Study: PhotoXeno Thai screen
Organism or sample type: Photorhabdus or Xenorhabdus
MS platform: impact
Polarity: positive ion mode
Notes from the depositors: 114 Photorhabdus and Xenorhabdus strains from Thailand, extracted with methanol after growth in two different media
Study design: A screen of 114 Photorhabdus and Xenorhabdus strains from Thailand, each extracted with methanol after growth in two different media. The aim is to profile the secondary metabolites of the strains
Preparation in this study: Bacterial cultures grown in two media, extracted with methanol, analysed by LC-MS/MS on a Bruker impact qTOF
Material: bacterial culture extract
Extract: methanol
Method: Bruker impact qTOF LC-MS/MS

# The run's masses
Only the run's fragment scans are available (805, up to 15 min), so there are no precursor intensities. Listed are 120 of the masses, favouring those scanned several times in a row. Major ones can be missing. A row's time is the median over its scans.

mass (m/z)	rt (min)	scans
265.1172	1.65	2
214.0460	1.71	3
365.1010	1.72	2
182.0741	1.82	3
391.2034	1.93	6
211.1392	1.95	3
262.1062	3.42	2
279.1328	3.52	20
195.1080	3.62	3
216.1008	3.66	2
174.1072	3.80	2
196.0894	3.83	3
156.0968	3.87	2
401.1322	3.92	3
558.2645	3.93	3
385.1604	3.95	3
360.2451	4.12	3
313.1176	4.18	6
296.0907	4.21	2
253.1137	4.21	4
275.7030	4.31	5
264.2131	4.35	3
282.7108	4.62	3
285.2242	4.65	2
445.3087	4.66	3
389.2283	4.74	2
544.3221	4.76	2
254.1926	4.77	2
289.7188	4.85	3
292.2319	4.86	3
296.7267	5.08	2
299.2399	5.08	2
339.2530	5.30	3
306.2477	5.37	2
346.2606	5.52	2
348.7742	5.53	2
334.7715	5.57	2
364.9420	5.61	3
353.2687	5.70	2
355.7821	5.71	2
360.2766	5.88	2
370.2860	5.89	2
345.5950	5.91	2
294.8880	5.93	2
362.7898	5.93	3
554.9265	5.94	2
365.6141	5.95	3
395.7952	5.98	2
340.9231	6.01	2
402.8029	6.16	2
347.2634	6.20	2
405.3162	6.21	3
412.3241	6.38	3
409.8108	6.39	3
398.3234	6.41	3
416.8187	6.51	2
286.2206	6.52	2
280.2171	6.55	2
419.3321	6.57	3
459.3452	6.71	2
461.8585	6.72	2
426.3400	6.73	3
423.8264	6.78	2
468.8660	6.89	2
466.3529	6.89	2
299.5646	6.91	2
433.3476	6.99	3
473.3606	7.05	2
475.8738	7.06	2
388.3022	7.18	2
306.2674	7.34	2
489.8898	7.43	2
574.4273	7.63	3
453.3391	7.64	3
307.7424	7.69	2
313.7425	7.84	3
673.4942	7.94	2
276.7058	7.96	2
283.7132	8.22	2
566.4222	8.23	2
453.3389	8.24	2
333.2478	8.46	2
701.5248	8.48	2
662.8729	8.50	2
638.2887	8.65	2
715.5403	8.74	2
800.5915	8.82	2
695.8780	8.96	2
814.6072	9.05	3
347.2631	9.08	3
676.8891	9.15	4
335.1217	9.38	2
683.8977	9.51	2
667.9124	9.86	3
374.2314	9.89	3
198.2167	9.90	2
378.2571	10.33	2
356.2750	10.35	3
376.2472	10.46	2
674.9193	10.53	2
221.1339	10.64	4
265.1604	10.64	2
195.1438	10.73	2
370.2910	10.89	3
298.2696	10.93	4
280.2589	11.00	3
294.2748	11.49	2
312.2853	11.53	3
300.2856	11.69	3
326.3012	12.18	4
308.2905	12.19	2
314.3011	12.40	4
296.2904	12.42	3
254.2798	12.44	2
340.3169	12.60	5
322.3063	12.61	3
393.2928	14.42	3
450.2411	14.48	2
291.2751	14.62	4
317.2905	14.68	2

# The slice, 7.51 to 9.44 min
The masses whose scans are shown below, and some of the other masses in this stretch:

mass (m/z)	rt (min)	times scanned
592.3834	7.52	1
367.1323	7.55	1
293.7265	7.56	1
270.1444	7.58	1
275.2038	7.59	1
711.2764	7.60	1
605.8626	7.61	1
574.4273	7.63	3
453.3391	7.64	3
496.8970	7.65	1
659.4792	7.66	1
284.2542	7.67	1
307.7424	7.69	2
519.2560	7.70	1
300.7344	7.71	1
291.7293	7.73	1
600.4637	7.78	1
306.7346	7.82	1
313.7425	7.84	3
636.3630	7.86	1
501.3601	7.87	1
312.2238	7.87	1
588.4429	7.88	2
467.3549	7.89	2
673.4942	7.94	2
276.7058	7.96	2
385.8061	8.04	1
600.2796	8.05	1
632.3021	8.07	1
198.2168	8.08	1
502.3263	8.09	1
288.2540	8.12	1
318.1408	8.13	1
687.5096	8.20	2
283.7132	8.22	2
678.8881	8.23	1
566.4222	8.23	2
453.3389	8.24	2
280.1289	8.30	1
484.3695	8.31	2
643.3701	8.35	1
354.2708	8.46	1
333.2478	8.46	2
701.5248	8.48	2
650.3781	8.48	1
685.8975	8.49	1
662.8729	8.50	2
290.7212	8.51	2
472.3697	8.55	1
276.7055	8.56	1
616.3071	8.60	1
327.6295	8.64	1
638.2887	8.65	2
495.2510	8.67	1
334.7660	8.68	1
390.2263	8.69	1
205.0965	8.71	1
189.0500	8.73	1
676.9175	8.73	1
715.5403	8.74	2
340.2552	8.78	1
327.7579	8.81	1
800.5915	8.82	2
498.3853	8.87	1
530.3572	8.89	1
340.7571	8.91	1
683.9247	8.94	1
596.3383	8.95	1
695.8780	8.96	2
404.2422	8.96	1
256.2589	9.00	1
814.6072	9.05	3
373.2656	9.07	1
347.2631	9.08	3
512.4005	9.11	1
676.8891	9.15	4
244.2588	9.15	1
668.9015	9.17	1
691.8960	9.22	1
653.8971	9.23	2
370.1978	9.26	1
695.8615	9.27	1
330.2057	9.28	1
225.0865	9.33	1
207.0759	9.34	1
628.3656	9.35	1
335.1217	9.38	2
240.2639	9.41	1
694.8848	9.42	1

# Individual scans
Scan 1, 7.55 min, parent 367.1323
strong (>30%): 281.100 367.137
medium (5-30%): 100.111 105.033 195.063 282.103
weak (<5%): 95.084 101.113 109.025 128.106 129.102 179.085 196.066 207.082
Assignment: Ion formula probably C16H24NaO8+. Confidence 0.81.
Peaks: 105.033 = C7H5O+; 179.085 = C14H11+; 207.082 = C15H11O+; 367.137 = C16H24NaO8+ (precursor)

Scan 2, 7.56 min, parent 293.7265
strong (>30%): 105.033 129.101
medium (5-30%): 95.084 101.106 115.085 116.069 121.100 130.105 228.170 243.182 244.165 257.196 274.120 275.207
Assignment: No formula scored well. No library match.

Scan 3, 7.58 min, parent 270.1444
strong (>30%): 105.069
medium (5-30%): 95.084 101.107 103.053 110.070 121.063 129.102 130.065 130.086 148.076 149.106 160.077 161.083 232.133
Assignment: Candidate ion formulas, none certain: C12H20N3O4+ 0.64. If right, neutral C12H19N3O4, [M+H]+. Assuming C12H20N3O4+: assigned ions: 149.106 C9H13N2+, 148.076 C9H10NO+, 130.086 C6H12NO2+, 130.065 C9H8N+, 121.063 C8H9O+, 110.070 C5H8N3+, 105.069 C8H9+, 103.053 C8H7+, 101.107 C5H13N2+, 95.084 C7H11+. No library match.

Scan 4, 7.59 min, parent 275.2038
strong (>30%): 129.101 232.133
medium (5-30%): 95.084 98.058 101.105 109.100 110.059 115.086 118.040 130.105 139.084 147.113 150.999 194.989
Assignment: Small ions: 101.105 C5H13N2+. No formula scored well. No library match.

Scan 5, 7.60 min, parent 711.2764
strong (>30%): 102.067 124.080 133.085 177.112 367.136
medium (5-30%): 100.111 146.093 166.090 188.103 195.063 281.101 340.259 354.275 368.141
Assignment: Ion formula probably C32H48NaO16+. Confidence 0.80.
Peaks: 133.085 = C6H13O3+; 177.112 = C8H17O4+

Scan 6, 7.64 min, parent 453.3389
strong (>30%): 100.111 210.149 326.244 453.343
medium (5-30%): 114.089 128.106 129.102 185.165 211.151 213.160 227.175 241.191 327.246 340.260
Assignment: Ion formula probably C24H45N4O4+. Confidence 0.55.
Peaks: 100.111 = C6H14N+; 128.106 = C7H14NO+; 185.165 = C10H21N2O+; 210.149 = C12H20NO2+; 213.160 = C11H21N2O2+; 227.175 = C12H23N2O2+; 453.343 = C24H45N4O4+ (precursor)

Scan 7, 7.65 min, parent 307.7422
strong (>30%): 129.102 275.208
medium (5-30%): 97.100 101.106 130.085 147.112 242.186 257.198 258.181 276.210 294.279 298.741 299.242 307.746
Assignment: Small ions: 101.106 C5H13N2+, 97.100 C7H13+. No formula scored well. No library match.

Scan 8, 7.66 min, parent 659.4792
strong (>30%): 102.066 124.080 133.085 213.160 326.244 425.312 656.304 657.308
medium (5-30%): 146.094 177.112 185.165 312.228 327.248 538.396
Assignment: Likely formula C36H62N6O5 ([M+H]+, ion C36H63N6O5+). Confidence 0.90. Likely class: Carboxylic acids and derivatives.
Peaks: 102.066 = C3H8N3O+; 185.165 = C10H21N2O+; 213.160 = C11H21N2O2+
Ranked candidates for C36H62N6O5 [M+H]+: 0.07 Rhabdopeptide N, CNC(C(=O)NC(C(=O)N(C)C(C(=O)NC(C(=O)N(C)C(C(=O)NCCc1ccccc1)C(C)C)C(C)C)C(C)C)C(C)C)C(C)C; 0.04 Rhabdopeptide L, CNC(C(=O)NC(C(=O)NC(C(=O)N(C)C(C(=O)N(C)C(C(=O)NCCc1ccccc1)C(C)C)C(C)C)C(C)C)C(C)C)C(C)C; 0.89 not listed

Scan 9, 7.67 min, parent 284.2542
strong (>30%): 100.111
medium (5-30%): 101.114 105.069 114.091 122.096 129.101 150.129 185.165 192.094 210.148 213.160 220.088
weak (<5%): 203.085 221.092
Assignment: Small ions: 100.111 C6H14N+. Candidate ion formulas, none certain: C17H34NO2+ 0.21. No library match.

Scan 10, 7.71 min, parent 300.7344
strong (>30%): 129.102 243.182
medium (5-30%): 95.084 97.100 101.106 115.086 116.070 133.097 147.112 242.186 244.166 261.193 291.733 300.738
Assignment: Small ions: 97.100 C7H13+. No formula scored well. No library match.

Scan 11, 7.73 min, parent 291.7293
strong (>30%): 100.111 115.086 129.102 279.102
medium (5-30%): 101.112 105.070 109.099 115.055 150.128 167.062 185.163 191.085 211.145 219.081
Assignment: No formula scored well. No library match.

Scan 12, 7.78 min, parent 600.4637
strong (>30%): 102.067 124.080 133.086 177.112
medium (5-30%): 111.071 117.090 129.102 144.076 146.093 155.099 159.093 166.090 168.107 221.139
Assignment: Tentatively Polidocanol, CCCCCCCCCCCCOCCOCCOCCOCCOCCOCCOCCOCCOCCO or a related isomer (C30H62O10, [M+NH4]+). Confidence 0.61. Likely class: Organooxygen compounds.
Peaks: 117.090 = C6H13O2+; 133.086 = C6H13O3+; 177.112 = C8H17O4+; 221.139 = C10H21O5+

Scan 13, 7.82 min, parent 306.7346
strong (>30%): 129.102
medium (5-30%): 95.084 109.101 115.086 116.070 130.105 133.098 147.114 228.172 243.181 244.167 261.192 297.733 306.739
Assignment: No formula scored well. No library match.

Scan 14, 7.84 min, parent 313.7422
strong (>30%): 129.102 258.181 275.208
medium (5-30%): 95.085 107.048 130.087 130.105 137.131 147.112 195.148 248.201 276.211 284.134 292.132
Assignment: No formula scored well. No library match.

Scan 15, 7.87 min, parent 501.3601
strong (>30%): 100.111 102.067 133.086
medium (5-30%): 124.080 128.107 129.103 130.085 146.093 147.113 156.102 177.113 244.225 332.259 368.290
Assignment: Likely formula C25H48N4O6 ([M+H]+, ion C25H49N4O6+). A better scan would help confirm this. Confidence 0.88.
Peaks: 100.111 = C6H14N+; 102.067 = C3H8N3O+; 128.107 = C7H14NO+; 130.085 = C6H12NO2+; 147.113 = C6H15N2O2+; 156.102 = C8H14NO2+; 244.225 = C14H30NO2+; 368.290 = C20H38N3O3+
Ranked candidates for C25H48N4O6 [M+H]+: 0.12 CCCCCCCCCCCC(O)CC(=O)NC(CCC(N)=O)C(=O)NC(CCCCN)C(=O)O (in silico); 0.88 not listed

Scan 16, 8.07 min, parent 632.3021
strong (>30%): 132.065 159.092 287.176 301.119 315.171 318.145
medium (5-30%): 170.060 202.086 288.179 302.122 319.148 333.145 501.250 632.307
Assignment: Candidate ion formulas, none certain: C33H46NO11+ 0.28. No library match.

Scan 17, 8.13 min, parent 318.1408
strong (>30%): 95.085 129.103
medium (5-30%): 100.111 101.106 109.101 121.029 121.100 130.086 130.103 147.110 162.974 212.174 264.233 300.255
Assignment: Small ions: 109.101 C8H13+, 101.106 C5H13N2+, 100.111 C6H14N+. No formula scored well. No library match.

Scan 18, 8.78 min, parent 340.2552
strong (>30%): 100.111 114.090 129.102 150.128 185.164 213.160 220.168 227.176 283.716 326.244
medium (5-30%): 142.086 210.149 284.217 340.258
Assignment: Small ions: 150.128 C10H16N+, 100.111 C6H14N+. Candidate ion formulas, none certain: C18H34N3O3+ 0.10. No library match.

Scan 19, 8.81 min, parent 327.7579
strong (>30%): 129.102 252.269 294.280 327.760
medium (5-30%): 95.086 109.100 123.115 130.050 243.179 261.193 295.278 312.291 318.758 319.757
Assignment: Small ions: 95.086 C7H11+. No formula scored well. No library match.

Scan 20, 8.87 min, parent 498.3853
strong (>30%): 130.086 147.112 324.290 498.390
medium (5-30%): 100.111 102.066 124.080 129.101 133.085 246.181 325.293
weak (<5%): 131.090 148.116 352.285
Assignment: Likely formula C27H51N3O5 ([M+H]+, ion C27H52N3O5+). Confidence 0.80.
Peaks: 100.111 = C6H14N+; 102.066 = C3H8N3O+; 130.086 = C6H12NO2+; 147.112 = C6H15N2O2+; 246.181 = C11H24N3O3+; 324.290 = C20H38NO2+; 498.390 = C27H52N3O5+ (precursor)

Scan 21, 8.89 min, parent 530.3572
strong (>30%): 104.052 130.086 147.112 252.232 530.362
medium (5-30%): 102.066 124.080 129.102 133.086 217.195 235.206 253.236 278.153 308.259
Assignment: Ion formula probably C27H52N3O5S+. Confidence 0.65.
Peaks: 102.066 = C3H8N3O+; 104.052 = C4H10NS+; 130.086 = C6H12NO2+; 147.112 = C6H15N2O2+; 235.206 = C16H27O+; 252.232 = C16H30NO+; 308.259 = C19H34NO2+; 530.362 = C27H52N3O5S+ (precursor)
Ranked candidates for C27H51N3O5S [M+H]+: 0.19 CCCCCCC=CCCCCCC(O)CC(=O)NC(CCSC)C(=O)NC(CCCCN)C(=O)O (in silico); 0.81 not listed

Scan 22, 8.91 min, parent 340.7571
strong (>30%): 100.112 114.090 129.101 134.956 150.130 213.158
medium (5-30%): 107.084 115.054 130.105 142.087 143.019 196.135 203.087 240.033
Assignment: Small ions: 100.112 C6H14N+. No formula scored well. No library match.

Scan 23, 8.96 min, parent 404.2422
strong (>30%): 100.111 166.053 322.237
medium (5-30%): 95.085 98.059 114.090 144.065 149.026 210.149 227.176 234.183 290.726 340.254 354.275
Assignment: Small ions: 100.111 C6H14N+. No formula scored well. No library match.

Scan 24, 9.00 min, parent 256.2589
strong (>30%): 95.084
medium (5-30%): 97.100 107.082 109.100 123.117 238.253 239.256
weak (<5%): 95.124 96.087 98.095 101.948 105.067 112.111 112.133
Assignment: Ion formula probably C16H34NO+. This ion alone may not settle the call. Confidence 0.57.
Peaks: 95.084 = C7H11+; 97.100 = C7H13+; 98.095 = C6H12N+; 109.100 = C8H13+; 123.117 = C9H15+; 238.253 = C16H32N+ (H2O lost)

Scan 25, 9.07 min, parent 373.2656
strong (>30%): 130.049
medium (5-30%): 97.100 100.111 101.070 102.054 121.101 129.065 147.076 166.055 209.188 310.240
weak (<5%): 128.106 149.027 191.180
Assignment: Tentatively 3-hydroxytetradecanoyl glutamine, CCCCCCCCCCCC(O)CC(=O)NC(CCC(N)=O)C(=O)O or a related isomer (C19H36N2O5, [M+H]+). The candidate was generated in silico. Confidence 0.50.
Peaks: 97.100 = C7H13+; 100.111 = C6H14N+; 101.070 = C4H9N2O+; 102.054 = C4H8NO2+; 121.101 = C9H13+; 128.106 = C7H14NO+; 129.065 = C5H9N2O2+; 130.049 = C5H8NO3+; 147.076 = C5H11N2O3+; 191.180 = C14H23+; 209.188 = C14H25O+; 310.240 = C18H32NO3+ (CH5NO2 lost)

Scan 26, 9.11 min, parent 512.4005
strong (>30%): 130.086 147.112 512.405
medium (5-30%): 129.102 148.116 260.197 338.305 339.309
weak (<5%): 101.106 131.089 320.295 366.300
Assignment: Likely formula C28H53N3O5 ([M+H]+, ion C28H54N3O5+). Confidence 0.83.
Peaks: 130.086 = C6H12NO2+; 147.112 = C6H15N2O2+; 338.305 = C21H40NO2+; 366.300 = C22H40NO3+; 512.405 = C28H54N3O5+ (precursor)

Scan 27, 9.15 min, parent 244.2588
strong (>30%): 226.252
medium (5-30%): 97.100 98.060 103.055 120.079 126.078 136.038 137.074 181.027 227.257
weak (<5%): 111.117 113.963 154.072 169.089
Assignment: Likely formula C15H33NO ([M+H]+, ion C15H34NO+). A better scan would help confirm this. Confidence 0.75.
Peaks: 97.100 = C7H13+; 111.117 = C8H15+; 226.252 = C15H32N+ (H2O lost)

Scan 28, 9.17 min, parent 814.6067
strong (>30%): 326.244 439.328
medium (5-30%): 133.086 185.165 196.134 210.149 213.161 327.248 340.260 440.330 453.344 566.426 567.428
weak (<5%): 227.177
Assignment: Ion formula probably C45H80N7O6+. Confidence 0.51.
Peaks: 185.165 = C10H21N2O+; 196.134 = C11H18NO2+; 210.149 = C12H20NO2+

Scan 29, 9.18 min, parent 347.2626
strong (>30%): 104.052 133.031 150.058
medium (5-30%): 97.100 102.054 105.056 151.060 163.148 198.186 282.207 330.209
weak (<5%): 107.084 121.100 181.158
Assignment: Small ions: 102.054 C4H8NO2+, 97.100 C7H13+. No formula scored well. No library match.

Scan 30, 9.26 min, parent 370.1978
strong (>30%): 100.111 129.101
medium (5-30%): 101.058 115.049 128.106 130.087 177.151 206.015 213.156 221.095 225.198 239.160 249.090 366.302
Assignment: Likely formula C17H33NO4S ([M+Na]+, ion C17H33NNaO4S+). This ion alone may not settle the call. Confidence 0.77.
Peaks: 100.111 = C6H14N+; 101.058 = C5H9O2+; 128.106 = C7H14NO+; 130.087 = C6H12NO2+; 221.095 = C11H18NaOS+

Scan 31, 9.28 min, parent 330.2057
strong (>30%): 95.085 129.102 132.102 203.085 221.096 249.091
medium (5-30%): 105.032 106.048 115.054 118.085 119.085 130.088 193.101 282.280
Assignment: Ion formula probably C17H32NO3S+. This ion alone may not settle the call. Much of the strong signal is not assigned to this ion.

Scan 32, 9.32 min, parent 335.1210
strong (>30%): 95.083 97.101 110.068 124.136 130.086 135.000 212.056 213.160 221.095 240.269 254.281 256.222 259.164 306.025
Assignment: Ion formula probably C16H19N2O6+. A better scan would help confirm this.

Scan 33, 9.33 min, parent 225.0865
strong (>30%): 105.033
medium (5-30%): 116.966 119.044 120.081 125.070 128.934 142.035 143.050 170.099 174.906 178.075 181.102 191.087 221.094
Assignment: Ion formula probably C10H13N2O4+. Confidence 0.58.
Peaks: 105.033 = C7H5O+; 119.044 = C3H7N2O3+; 120.081 = C8H10N+; 125.070 = C6H9N2O+

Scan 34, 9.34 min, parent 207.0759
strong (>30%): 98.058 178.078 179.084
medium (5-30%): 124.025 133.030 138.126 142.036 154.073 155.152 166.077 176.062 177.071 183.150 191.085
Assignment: No formula scored well. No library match.

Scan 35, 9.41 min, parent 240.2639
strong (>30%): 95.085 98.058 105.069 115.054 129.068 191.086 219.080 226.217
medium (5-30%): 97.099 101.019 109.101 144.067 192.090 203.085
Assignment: Small ions: 97.099 C7H13+. No formula scored well. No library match.

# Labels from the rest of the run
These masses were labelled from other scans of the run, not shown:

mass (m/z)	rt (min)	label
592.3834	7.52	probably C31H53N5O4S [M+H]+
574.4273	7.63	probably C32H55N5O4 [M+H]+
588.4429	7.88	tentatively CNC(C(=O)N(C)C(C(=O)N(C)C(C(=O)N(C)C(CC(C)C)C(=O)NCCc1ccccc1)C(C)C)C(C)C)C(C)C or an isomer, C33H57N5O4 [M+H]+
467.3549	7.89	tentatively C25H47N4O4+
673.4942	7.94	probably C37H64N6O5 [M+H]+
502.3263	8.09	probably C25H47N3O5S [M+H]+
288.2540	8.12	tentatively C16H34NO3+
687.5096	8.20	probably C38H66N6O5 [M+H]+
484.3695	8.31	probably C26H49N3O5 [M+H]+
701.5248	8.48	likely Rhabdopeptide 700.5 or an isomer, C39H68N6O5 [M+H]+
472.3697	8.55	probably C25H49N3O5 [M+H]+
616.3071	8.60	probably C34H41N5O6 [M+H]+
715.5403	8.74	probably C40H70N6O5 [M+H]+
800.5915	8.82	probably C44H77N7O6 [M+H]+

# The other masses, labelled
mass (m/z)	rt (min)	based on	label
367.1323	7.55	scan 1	tentatively C16H24NaO8+
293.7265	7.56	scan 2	not assigned
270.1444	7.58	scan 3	not assigned
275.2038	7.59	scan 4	not assigned
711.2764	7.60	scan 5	tentatively C32H48NaO16+
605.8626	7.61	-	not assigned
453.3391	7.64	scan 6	tentatively C24H45N4O4+
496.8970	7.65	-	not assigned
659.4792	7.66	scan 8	probably C36H62N6O5 [M+H]+
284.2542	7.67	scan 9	not assigned
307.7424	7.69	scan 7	not assigned
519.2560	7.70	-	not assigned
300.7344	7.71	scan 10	not assigned
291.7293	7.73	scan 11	not assigned
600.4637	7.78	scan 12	tentatively Polidocanol or an isomer, C30H62O10 [M+NH4]+, usually a lab contaminant
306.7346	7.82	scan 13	not assigned
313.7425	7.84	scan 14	not assigned
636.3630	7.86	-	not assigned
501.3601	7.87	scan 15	probably C25H48N4O6 [M+H]+
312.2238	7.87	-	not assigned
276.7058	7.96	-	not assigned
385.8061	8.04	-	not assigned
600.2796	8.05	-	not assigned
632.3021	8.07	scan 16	not assigned
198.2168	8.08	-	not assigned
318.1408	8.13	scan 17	not assigned
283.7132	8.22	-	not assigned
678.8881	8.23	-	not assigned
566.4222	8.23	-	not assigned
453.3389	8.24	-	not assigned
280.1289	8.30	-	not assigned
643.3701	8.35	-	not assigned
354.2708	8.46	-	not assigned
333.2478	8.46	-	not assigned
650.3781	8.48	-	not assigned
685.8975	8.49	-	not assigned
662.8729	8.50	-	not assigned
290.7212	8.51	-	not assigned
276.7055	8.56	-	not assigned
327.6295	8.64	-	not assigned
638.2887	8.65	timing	probably [M+Na]+ of the molecule that gives 616.3071 (C34H41N5O6)
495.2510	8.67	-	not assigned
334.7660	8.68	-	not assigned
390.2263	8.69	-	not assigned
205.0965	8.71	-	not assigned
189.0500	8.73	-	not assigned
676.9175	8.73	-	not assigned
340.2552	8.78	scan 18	not assigned
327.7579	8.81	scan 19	not assigned
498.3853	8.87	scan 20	probably C27H51N3O5 [M+H]+
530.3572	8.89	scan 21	tentatively C27H52N3O5S+
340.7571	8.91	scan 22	not assigned
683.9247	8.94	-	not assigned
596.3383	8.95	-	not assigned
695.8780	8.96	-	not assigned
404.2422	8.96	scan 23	not assigned
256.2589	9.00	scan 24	tentatively C16H34NO+
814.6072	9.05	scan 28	tentatively C45H80N7O6+
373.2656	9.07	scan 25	tentatively 3-hydroxytetradecanoyl glutamine or an isomer, C19H36N2O5 [M+H]+
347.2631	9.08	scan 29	not assigned
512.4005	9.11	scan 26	probably C28H53N3O5 [M+H]+
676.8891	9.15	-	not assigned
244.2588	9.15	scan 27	probably C15H33NO [M+H]+
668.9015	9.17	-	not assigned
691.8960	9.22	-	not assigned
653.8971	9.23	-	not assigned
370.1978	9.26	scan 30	probably C17H33NO4S [M+Na]+
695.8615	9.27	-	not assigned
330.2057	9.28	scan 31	tentatively C17H32NO3S+ (the spectrum may be mixed)
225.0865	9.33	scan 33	tentatively C10H13N2O4+
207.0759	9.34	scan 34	not assigned
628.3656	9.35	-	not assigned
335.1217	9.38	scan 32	tentatively C16H19N2O6+
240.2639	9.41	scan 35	not assigned
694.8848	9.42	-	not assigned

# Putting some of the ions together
- At 8.60 min, 2 masses probably come from one molecule, C34H41N5O6: 616.3071 [M+H]+ and 638.2887 [M+Na]+.